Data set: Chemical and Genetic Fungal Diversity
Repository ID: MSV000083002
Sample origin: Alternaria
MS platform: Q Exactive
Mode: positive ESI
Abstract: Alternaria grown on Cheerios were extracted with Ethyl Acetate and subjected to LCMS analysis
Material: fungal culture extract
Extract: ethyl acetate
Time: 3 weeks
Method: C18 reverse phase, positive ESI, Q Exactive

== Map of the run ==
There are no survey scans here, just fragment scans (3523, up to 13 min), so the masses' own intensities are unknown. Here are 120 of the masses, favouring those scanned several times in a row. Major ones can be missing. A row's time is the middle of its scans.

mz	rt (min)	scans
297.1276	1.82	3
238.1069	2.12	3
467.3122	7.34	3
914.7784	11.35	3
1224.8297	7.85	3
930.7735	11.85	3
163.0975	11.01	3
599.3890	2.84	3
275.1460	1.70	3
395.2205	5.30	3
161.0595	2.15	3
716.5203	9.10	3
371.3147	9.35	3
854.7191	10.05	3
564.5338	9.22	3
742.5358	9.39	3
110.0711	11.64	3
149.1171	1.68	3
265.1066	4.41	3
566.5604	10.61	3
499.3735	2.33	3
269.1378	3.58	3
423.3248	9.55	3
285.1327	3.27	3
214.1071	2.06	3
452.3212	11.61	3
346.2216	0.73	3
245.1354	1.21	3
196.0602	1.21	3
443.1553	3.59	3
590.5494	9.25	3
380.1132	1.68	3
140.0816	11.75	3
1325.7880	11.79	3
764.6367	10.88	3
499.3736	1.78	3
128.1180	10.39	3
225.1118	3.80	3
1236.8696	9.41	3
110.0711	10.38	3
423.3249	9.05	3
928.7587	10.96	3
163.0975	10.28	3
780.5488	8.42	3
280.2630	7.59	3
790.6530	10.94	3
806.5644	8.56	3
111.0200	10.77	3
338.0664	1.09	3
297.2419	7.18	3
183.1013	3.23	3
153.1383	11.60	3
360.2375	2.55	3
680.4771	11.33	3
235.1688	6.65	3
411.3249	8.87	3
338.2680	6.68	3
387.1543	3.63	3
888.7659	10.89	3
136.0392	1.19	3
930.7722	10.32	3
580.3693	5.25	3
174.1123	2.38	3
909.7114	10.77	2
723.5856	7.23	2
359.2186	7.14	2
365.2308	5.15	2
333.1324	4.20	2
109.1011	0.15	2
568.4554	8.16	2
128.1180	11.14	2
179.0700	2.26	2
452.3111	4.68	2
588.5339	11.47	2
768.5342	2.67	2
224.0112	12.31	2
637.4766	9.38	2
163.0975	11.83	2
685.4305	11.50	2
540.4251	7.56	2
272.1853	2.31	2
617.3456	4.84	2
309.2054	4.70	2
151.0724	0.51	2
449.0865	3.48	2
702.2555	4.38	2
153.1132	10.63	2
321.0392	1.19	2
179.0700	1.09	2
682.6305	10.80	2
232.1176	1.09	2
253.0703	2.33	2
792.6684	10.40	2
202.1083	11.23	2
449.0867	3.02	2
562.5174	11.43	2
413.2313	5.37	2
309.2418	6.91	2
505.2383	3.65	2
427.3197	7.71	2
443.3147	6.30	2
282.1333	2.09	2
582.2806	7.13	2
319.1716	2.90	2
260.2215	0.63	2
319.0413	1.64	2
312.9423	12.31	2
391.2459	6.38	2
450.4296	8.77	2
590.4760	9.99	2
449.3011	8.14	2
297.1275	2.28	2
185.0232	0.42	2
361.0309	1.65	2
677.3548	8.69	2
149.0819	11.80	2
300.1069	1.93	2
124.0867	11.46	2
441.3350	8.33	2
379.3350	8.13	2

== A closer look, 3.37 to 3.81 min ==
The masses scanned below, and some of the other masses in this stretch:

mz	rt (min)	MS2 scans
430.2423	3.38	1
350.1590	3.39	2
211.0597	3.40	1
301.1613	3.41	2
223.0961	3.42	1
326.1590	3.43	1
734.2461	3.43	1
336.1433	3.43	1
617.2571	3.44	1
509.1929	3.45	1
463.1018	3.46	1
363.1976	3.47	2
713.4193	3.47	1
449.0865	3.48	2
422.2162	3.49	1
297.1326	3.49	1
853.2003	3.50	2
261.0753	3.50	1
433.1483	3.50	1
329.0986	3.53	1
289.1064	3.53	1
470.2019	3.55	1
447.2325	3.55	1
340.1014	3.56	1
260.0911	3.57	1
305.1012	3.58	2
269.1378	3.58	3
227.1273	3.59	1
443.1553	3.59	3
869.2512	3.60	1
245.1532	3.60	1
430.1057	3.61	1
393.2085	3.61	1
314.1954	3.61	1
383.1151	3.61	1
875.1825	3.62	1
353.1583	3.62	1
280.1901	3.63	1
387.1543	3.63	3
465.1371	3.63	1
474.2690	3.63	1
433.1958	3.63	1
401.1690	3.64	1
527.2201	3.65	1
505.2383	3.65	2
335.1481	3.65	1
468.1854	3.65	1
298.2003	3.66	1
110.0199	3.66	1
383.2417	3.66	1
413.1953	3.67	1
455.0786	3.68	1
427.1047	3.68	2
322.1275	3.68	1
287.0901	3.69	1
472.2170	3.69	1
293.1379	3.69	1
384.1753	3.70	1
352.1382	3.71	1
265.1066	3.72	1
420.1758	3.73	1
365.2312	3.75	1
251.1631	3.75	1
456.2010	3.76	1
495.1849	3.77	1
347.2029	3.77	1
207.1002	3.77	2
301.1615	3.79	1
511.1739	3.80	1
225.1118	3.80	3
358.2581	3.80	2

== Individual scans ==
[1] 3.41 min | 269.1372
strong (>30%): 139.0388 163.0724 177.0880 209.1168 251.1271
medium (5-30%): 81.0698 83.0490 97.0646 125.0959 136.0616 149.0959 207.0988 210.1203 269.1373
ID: Composition C14H21O5+; not identified further. This scan alone may not settle the call.

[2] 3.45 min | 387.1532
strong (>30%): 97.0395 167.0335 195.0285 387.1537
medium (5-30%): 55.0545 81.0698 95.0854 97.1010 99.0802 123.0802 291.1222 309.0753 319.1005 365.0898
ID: Likely formula C20H22N2O6 ([M+H]+, ion C20H23N2O6+). Estimated probability 0.83.
Peak assignments: 55.0545 C4H7+; 81.0698 C6H9+; 95.0854 C7H11+; 97.0395 C4H5N2O+; 97.1010 C7H13+; 99.0802 C6H11O+; 123.0802 C8H11O+; 167.0335 C8H7O4+; 195.0285 C9H7O5+; 291.1222 C16H19O5+ (C4H4N2O lost); 309.0753 C18H13O5+; 387.1537 C20H23N2O6+ (precursor)

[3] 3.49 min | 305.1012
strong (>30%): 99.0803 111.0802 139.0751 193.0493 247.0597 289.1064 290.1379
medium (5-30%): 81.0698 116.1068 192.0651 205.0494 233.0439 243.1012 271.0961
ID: Best ion formula, uncertain: C16H17O6+. Estimated probability 0.79.
Peak assignments: 81.0698 C6H9+; 99.0803 C6H11O+; 111.0802 C7H11O+; 139.0751 C8H11O2+; 193.0493 C10H9O4+; 205.0494 C11H9O4+; 233.0439 C12H9O5+ (C4H8O lost); 243.1012 C15H15O3+ (CH2O3 lost); 247.0597 C13H11O5+ (C3H6O lost)

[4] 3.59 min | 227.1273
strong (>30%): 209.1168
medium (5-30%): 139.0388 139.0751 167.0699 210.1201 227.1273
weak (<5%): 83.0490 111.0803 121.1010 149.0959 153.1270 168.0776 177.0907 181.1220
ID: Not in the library, but it fragments like (3,5-dimethoxyphenyl)methan-1-ol (COc1cc(CO)cc(OC)c1) offset by +58.0419 = +C3H6O. 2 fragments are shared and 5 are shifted. So [M+H]+ of C12H18O4. The formula is firmer than the structure.
Peak assignments: 111.0803 C7H11O+; 139.0751 C8H11O2+ (C4H8O2 lost); 149.0959 C10H13O+ (C2H6O3 lost); 181.1220 C11H17O2+ (CH2O2 lost); 209.1168 C12H17O3+ (H2O lost); 227.1273 C12H19O4+ (precursor)

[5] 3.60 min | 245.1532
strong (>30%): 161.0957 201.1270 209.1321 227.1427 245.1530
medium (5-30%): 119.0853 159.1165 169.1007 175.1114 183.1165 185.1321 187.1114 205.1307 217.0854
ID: Composition C16H21O2+; not identified further. Estimated probability 0.99.
Peak assignments: 119.0853 C9H11+; 159.1165 C12H15+ (C4H6O2 lost); 161.0957 C11H13O+ (C5H8O lost); 169.1007 C13H13+ (C3H8O2 lost); 175.1114 C12H15O+ (C4H6O lost); 183.1165 C14H15+ (C2H6O2 lost); 185.1321 C14H17+ (C2H4O2 lost); 187.1114 C13H15O+ (C3H6O lost); 201.1270 C14H17O+ (C2H4O lost); 209.1321 C16H17+ (2 H2O lost); 227.1427 C16H19O+ (H2O lost); 245.1530 C16H21O2+ (precursor)

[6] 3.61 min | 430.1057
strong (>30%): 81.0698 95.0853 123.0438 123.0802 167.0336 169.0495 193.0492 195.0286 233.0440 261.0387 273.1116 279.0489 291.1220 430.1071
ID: Ranked ion formulas (unconfirmed): C20H20N3O6S+, score 0.86. Top candidate: [M+H]+ of C20H19N3O6S. Assuming C20H20N3O6S+: peaks explained: 273.1116 C16H17O4+, 261.0387 C13H9O6+, 233.0440 C12H9O5+, 195.0286 C9H7O5+, 193.0492 C10H9O4+, 169.0495 C8H9O4+, 167.0336 C8H7O4+, 123.0802 C8H11O+, 123.0438 C7H7O2+, 95.0853 C7H11+, 81.0698 C6H9+.

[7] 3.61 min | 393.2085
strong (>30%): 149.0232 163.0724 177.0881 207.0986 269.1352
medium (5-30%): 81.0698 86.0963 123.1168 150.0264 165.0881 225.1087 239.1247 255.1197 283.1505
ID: Tentatively COCOCN(CO)c1nc(N(CO)COC)nc(N(COC)COC)n1 or a related isomer (C14H28N6O7, [M+H]+). Estimated probability 0.51.
Ranked candidates for C14H28N6O7 [M+H]+: 0.32 COCOCN(CO)c1nc(N(CO)COC)nc(N(COC)COC)n1; 0.68 not listed
Peak assignments: 81.0698 C6H9+; 86.0963 C5H12N+; 123.1168 C9H15+; 149.0232 C8H5O3+; 163.0724 C6H7N6+; 165.0881 C6H9N6+; 177.0881 C7H9N6+; 207.0986 C8H11N6O+; 225.1087 C7H17N2O6+; 283.1505 C11H19N6O3+

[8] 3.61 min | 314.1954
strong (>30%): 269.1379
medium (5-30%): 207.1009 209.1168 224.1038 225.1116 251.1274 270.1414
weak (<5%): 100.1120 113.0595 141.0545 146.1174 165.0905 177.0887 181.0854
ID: Composition C16H28NO5+; not identified further. Estimated probability 0.96.
Peak assignments: 141.0545 C7H9O3+; 209.1168 C12H17O3+; 225.1116 C12H17O4+ (C4H11NO lost); 251.1274 C14H19O4+; 269.1379 C14H21O5+ (C2H7N lost)

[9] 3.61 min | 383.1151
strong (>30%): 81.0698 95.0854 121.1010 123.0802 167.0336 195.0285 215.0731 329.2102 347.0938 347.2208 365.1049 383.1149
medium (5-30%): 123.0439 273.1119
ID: Likely formula C18H22O7S ([M+H]+, ion C18H23O7S+). Estimated probability 0.93.
Ranked candidates for C18H22O7S [M+H]+: 0.09 CC1CCCC(SCC(=O)O)CC(=O)c2c(O)cc(O)cc2CC(=O)O1 (in silico); 0.04 CC1CC(C)OC(=O)c2c(O)cc(O)cc2CSCC(=O)C(=O)C(O)C1; 0.87 not listed
Peak assignments: 81.0698 C6H9+; 95.0854 C7H11+; 121.1010 C9H13+; 123.0439 C7H7O2+; 123.0802 C8H11O+; 167.0336 C8H7O4+; 195.0285 C9H7O5+; 215.0731 C10H15O3S+; 273.1119 C16H17O4+; 347.0938 C18H19O5S+ (2 H2O lost); 365.1049 C18H21O6S+ (H2O lost); 383.1149 C18H23O7S+ (precursor)

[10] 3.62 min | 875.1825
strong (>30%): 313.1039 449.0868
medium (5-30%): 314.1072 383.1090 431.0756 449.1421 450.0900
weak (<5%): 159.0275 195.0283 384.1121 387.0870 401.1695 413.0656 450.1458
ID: Best ion formula, uncertain: C38H44NaO18S2+. Estimated probability 0.66.

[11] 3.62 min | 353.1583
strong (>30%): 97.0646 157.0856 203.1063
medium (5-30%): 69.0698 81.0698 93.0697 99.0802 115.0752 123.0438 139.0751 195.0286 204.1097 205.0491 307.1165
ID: Likely formula C18H24O7 ([M+H]+, ion C18H25O7+). This scan alone may not settle the call. Estimated probability 0.77.
Peak assignments: 69.0698 C5H9+; 81.0698 C6H9+; 93.0697 C7H9+; 97.0646 C6H9O+; 99.0802 C6H11O+; 115.0752 C6H11O2+; 123.0438 C7H7O2+; 139.0751 C8H11O2+; 157.0856 C8H13O3+; 195.0286 C9H7O5+; 203.1063 C13H15O2+; 205.0491 C11H9O4+; 307.1165 C16H19O6+ (C2H6O lost)

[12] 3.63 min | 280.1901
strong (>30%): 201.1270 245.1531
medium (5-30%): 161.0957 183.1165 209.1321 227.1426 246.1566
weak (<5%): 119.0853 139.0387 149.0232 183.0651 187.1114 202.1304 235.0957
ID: Likely formula C16H22O3 ([M+NH4]+, ion C16H26NO3+). Estimated probability 0.99.
Peak assignments: 161.0957 C11H13O+; 183.1165 C14H15+; 201.1270 C14H17O+; 209.1321 C16H17+; 227.1426 C16H19O+ (2 H2O + NH3 lost); 245.1531 C16H21O2+ (H2O + NH3 lost)

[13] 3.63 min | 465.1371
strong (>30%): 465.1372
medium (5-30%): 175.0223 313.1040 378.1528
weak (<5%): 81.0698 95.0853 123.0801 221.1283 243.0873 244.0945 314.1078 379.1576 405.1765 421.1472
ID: Composition C22H25O11+; not identified further. This scan alone may not settle the call.

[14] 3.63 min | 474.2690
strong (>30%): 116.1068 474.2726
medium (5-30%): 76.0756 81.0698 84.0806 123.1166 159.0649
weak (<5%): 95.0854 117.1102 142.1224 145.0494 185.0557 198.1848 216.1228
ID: Best ion formula, uncertain: C23H40NO9+. Estimated probability 0.51.
Peak assignments: 76.0756 C3H10NO+; 81.0698 C6H9+; 84.0806 C5H10N+; 116.1068 C6H14NO+; 123.1166 C9H15+; 142.1224 C8H16NO+; 159.0649 C7H11O4+; 474.2726 C23H40NO9+ (precursor)

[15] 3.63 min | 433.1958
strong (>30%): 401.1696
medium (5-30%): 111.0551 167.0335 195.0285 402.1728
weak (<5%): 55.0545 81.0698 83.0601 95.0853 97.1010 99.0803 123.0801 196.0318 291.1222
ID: Likely formula C22H28N2O7 ([M+H]+, ion C22H29N2O7+). Estimated probability 0.86.
Peak assignments: 111.0551 C5H7N2O+; 167.0335 C8H7O4+; 195.0285 C9H7O5+; 401.1696 C21H25N2O6+ (CH4O lost)

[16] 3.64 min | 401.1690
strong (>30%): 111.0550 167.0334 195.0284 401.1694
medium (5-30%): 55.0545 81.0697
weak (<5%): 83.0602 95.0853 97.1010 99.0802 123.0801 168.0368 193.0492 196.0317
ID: Likely formula C21H24N2O6 ([M+H]+, ion C21H25N2O6+). This scan alone may not settle the call. Estimated probability 0.78.
Peak assignments: 55.0545 C4H7+; 81.0697 C6H9+; 83.0602 C4H7N2+; 95.0853 C7H11+; 97.1010 C7H13+; 99.0802 C6H11O+; 111.0550 C5H7N2O+; 167.0334 C8H7O4+; 195.0284 C9H7O5+; 401.1694 C21H25N2O6+ (precursor)

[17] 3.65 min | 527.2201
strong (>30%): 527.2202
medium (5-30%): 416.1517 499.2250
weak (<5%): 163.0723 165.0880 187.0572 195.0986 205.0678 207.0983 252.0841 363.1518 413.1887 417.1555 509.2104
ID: Best ion formula, uncertain: C22H36N2NaO11+. Estimated probability 0.51.
Peak assignments: 163.0723 C8H12NaO2+; 165.0880 C8H14NaO2+; 187.0572 C6H12NaO5+; 195.0986 C9H16NaO3+; 205.0678 C6H14NaO6+; 207.0983 C10H16NaO3+; 252.0841 C10H15NNaO5+; 363.1518 C16H24N2NaO6+; 413.1887 C17H30N2NaO8+; 416.1517 C16H27NNaO10+; 499.2250 C21H36N2NaO10+ (CO lost); 509.2104 C22H34N2NaO10+ (H2O lost); 527.2202 C22H36N2NaO11+ (precursor)

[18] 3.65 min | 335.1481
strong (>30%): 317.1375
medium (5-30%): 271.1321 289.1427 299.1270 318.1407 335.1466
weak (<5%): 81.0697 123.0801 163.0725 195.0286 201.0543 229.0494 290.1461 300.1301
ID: Likely formula C18H22O6 ([M+H]+, ion C18H23O6+). Estimated probability 0.91.
Ranked candidates for C18H22O6 [M+H]+: 0.19 6'-hydroxypestalotiopsone C, CC(O)CCCCCc1cc(=O)c2c(CC(=O)O)cc(O)cc2o1; 0.05 Monocillin V, CC1CC2OC2CCCCC(=O)Cc2cc(O)cc(O)c2C(=O)O1; 0.76 not listed
Peak assignments: 271.1321 C17H19O3+ (CH2O2 + H2O lost); 289.1427 C17H21O4+ (CH2O2 lost); 299.1270 C18H19O4+ (2 H2O lost); 317.1375 C18H21O5+ (H2O lost); 335.1466 C18H23O6+ (precursor)

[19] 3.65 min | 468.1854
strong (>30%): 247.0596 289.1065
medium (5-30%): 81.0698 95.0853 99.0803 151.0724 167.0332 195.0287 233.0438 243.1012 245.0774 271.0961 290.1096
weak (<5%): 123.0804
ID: Likely formula C22H26O10 ([M+NH4]+, ion C22H30NO10+). Estimated probability 0.83.
Peak assignments: 81.0698 C6H9+; 95.0853 C7H11+; 99.0803 C6H11O+; 123.0804 C8H11O+; 167.0332 C8H7O4+; 195.0287 C9H7O5+; 233.0438 C12H9O5+; 243.1012 C15H15O3+; 247.0596 C13H11O5+; 271.0961 C16H15O4+; 289.1065 C16H17O5+

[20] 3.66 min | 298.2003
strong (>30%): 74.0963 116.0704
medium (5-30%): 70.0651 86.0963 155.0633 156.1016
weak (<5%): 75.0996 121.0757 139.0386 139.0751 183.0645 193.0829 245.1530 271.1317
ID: Likely formula C16H27NO4 ([M+H]+, ion C16H28NO4+). Estimated probability 0.79.
Peak assignments: 70.0651 C4H8N+; 74.0963 C4H12N+; 86.0963 C5H12N+; 116.0704 C5H10NO2+; 156.1016 C8H14NO2+

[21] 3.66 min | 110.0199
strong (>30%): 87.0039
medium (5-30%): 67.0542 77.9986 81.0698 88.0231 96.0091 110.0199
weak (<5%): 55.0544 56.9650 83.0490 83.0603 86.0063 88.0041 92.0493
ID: Not annotated.

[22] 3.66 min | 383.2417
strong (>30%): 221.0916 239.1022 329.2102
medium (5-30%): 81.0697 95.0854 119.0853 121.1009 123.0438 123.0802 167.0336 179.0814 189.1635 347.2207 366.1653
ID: Composition C21H35O6+; not identified further. This scan alone may not settle the call.

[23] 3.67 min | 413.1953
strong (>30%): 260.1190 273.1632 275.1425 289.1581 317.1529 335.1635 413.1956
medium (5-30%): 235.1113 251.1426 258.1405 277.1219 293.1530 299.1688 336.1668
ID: Best ion formula, uncertain: C24H29O6+. Estimated probability 0.82.
Peak assignments: 235.1113 C17H15O+; 251.1426 C18H19O+; 258.1405 C20H18+•; 260.1190 C19H16O+•; 273.1632 C21H21+; 275.1425 C20H19O+; 277.1219 C19H17O2+; 289.1581 C21H21O+; 293.1530 C20H21O2+; 317.1529 C22H21O2+; 335.1635 C22H23O3+ (C2H6O3 lost); 413.1956 C24H29O6+ (precursor)

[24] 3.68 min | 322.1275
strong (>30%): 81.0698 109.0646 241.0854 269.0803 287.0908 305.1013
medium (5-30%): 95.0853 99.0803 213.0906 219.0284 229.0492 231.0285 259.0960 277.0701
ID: Likely formula C16H16O6 ([M+NH4]+, ion C16H20NO6+). Estimated probability 1.00.
Peak assignments: 81.0698 C6H9+; 95.0853 C7H11+; 99.0803 C6H11O+; 109.0646 C7H9O+; 213.0906 C14H13O2+; 219.0284 C11H7O5+; 229.0492 C13H9O4+; 241.0854 C15H13O3+; 259.0960 C15H15O4+ (CH5NO2 lost); 269.0803 C16H13O4+ (2 H2O + NH3 lost); 277.0701 C14H13O6+ (C2H7N lost); 287.0908 C16H15O5+ (H2O + NH3 lost); 305.1013 C16H17O6+ (NH3 lost)

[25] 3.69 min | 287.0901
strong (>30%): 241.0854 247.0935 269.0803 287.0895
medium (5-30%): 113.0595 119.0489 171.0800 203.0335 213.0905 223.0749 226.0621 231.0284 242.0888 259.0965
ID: Comes out with scan 24, and together they fit one molecule, C16H16O6, as [M+NH4]+ there and [M+H-H2O]+ here. That would make the ion C16H15O5+.
Peak assignments: 113.0595 C6H9O2+; 119.0489 C8H7O+; 171.0800 C12H11O+; 203.0335 C11H7O4+ (C5H8O lost); 213.0905 C14H13O2+ (C2H2O3 lost); 223.0749 C15H11O2+ (CH2O2 + H2O lost); 231.0284 C12H7O5+ (C4H8 lost); 241.0854 C15H13O3+ (CH2O2 lost); 259.0965 C15H15O4+ (CO lost); 269.0803 C16H13O4+ (H2O lost); 287.0895 C16H15O5+ (precursor)

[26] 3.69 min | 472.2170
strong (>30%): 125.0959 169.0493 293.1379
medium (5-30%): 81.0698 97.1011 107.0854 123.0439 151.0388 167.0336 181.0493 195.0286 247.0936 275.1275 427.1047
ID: Likely formula C22H30O10 ([M+NH4]+, ion C22H34NO10+). Estimated probability 1.00.
Peak assignments: 81.0698 C6H9+; 97.1011 C7H13+; 107.0854 C8H11+; 123.0439 C7H7O2+; 125.0959 C8H13O+; 151.0388 C8H7O3+; 167.0336 C8H7O4+; 169.0493 C8H9O4+; 181.0493 C9H9O4+; 195.0286 C9H7O5+; 275.1275 C16H19O4+; 293.1379 C16H21O5+

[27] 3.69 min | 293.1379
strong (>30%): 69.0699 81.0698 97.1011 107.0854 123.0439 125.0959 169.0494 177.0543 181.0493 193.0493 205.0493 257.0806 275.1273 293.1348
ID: Mass differences fit H2O to 275.1273. Low-mass fragments fit 169.0494 C8H9O4+, 125.0959 C8H13O+, 123.0439 C7H7O2+, 107.0854 C8H11+, 97.1011 C7H13+, 81.0698 C6H9+, 69.0699 C5H9+.

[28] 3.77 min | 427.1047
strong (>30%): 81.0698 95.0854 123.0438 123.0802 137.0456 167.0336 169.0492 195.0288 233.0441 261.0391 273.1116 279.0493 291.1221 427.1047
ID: Composition C19H23O9S+; not identified further. Estimated probability 0.99.
Peak assignments: 81.0698 C6H9+; 95.0854 C7H11+; 123.0438 C7H7O2+; 123.0802 C8H11O+; 167.0336 C8H7O4+; 169.0492 C8H9O4+; 195.0288 C9H7O5+; 233.0441 C12H9O5+; 261.0391 C13H9O6+; 273.1116 C16H17O4+; 279.0493 C13H11O7+; 291.1221 C16H19O5+; 427.1047 C19H23O9S+ (precursor)

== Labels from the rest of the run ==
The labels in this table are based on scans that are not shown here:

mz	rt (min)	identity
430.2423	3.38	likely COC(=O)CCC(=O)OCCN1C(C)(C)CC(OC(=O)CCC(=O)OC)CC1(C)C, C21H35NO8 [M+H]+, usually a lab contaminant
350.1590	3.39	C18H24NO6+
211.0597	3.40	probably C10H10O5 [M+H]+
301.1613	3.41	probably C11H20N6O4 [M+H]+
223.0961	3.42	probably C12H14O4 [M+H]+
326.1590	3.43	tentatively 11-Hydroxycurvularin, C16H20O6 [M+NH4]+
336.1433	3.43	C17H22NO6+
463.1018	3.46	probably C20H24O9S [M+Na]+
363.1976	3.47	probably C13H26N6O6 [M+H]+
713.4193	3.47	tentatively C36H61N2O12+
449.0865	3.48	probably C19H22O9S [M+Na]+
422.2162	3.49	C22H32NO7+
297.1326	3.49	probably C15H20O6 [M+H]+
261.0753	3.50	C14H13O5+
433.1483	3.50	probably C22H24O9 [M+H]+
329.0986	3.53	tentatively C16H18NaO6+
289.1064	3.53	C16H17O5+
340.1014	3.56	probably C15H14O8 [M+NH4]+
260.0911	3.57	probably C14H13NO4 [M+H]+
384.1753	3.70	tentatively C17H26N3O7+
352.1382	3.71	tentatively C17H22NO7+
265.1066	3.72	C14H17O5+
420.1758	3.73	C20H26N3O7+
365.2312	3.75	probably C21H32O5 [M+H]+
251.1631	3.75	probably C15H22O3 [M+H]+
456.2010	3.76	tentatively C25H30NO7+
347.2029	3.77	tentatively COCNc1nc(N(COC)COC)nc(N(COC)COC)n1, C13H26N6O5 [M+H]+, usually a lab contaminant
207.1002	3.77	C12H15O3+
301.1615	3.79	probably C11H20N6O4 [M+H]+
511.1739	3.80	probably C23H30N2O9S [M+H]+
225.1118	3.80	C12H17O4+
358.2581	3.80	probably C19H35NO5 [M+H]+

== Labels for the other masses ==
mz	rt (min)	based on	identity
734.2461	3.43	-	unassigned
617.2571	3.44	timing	probably [2M+H]+ of the molecule that gives 326.1590 (tentatively 11-Hydroxycurvularin)
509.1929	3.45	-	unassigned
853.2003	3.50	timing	probably [2M+H]+ of the molecule that gives 449.0865 (C19H22O9S)
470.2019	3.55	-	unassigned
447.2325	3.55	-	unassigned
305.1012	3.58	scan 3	tentatively C16H17O6+
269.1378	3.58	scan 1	probably C14H21O5+
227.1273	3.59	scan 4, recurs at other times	probably C12H18O4 [M+H]+ (perhaps background, or a peak's tail)
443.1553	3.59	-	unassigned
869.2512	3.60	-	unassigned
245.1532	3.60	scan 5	C16H21O2+
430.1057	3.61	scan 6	unassigned
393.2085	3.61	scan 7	tentatively COCOCN(CO)c1nc(N(CO)COC)nc(N(COC)COC)n1 or an isomer, C14H28N6O7 [M+H]+, usually a lab contaminant
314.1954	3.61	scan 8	C16H28NO5+
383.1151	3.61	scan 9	probably C18H22O7S [M+H]+
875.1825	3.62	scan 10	tentatively C38H44NaO18S2+
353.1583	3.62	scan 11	probably C18H24O7 [M+H]+
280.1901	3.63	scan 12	probably C16H22O3 [M+NH4]+
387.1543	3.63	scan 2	probably C20H22N2O6 [M+H]+
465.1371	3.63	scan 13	probably C22H25O11+
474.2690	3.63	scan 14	tentatively C23H40NO9+
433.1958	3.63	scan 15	probably C22H28N2O7 [M+H]+
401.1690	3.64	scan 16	probably C21H24N2O6 [M+H]+
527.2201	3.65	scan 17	tentatively C22H36N2NaO11+
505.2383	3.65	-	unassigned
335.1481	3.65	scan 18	probably C18H22O6 [M+H]+
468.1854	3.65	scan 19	probably C22H26O10 [M+NH4]+
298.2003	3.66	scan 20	probably C16H27NO4 [M+H]+
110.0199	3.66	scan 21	unassigned
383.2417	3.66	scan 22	probably C21H35O6+
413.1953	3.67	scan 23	tentatively C24H29O6+
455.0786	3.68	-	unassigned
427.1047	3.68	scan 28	C19H23O9S+
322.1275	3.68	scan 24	probably C16H16O6 [M+NH4]+
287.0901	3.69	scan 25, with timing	probably [M+H-H2O]+ of the molecule that gives 322.1275 (C16H16O6)
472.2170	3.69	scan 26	probably C22H30O10 [M+NH4]+
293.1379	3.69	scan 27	unassigned
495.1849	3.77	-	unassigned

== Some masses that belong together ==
- At 3.43 min, 2 masses probably come from one molecule, tentatively 11-Hydroxycurvularin (C16H20O6): 326.1590 [M+NH4]+ and 617.2571 [2M+H]+.
- At 3.48 min, 2 masses probably come from one molecule, C19H22O9S: 449.0865 [M+Na]+ and 853.2003 [2M+H]+.
- At 3.68 min, 2 masses probably come from one molecule, C16H16O6: 322.1275 [M+NH4]+ and 287.0901 [M+H-H2O]+.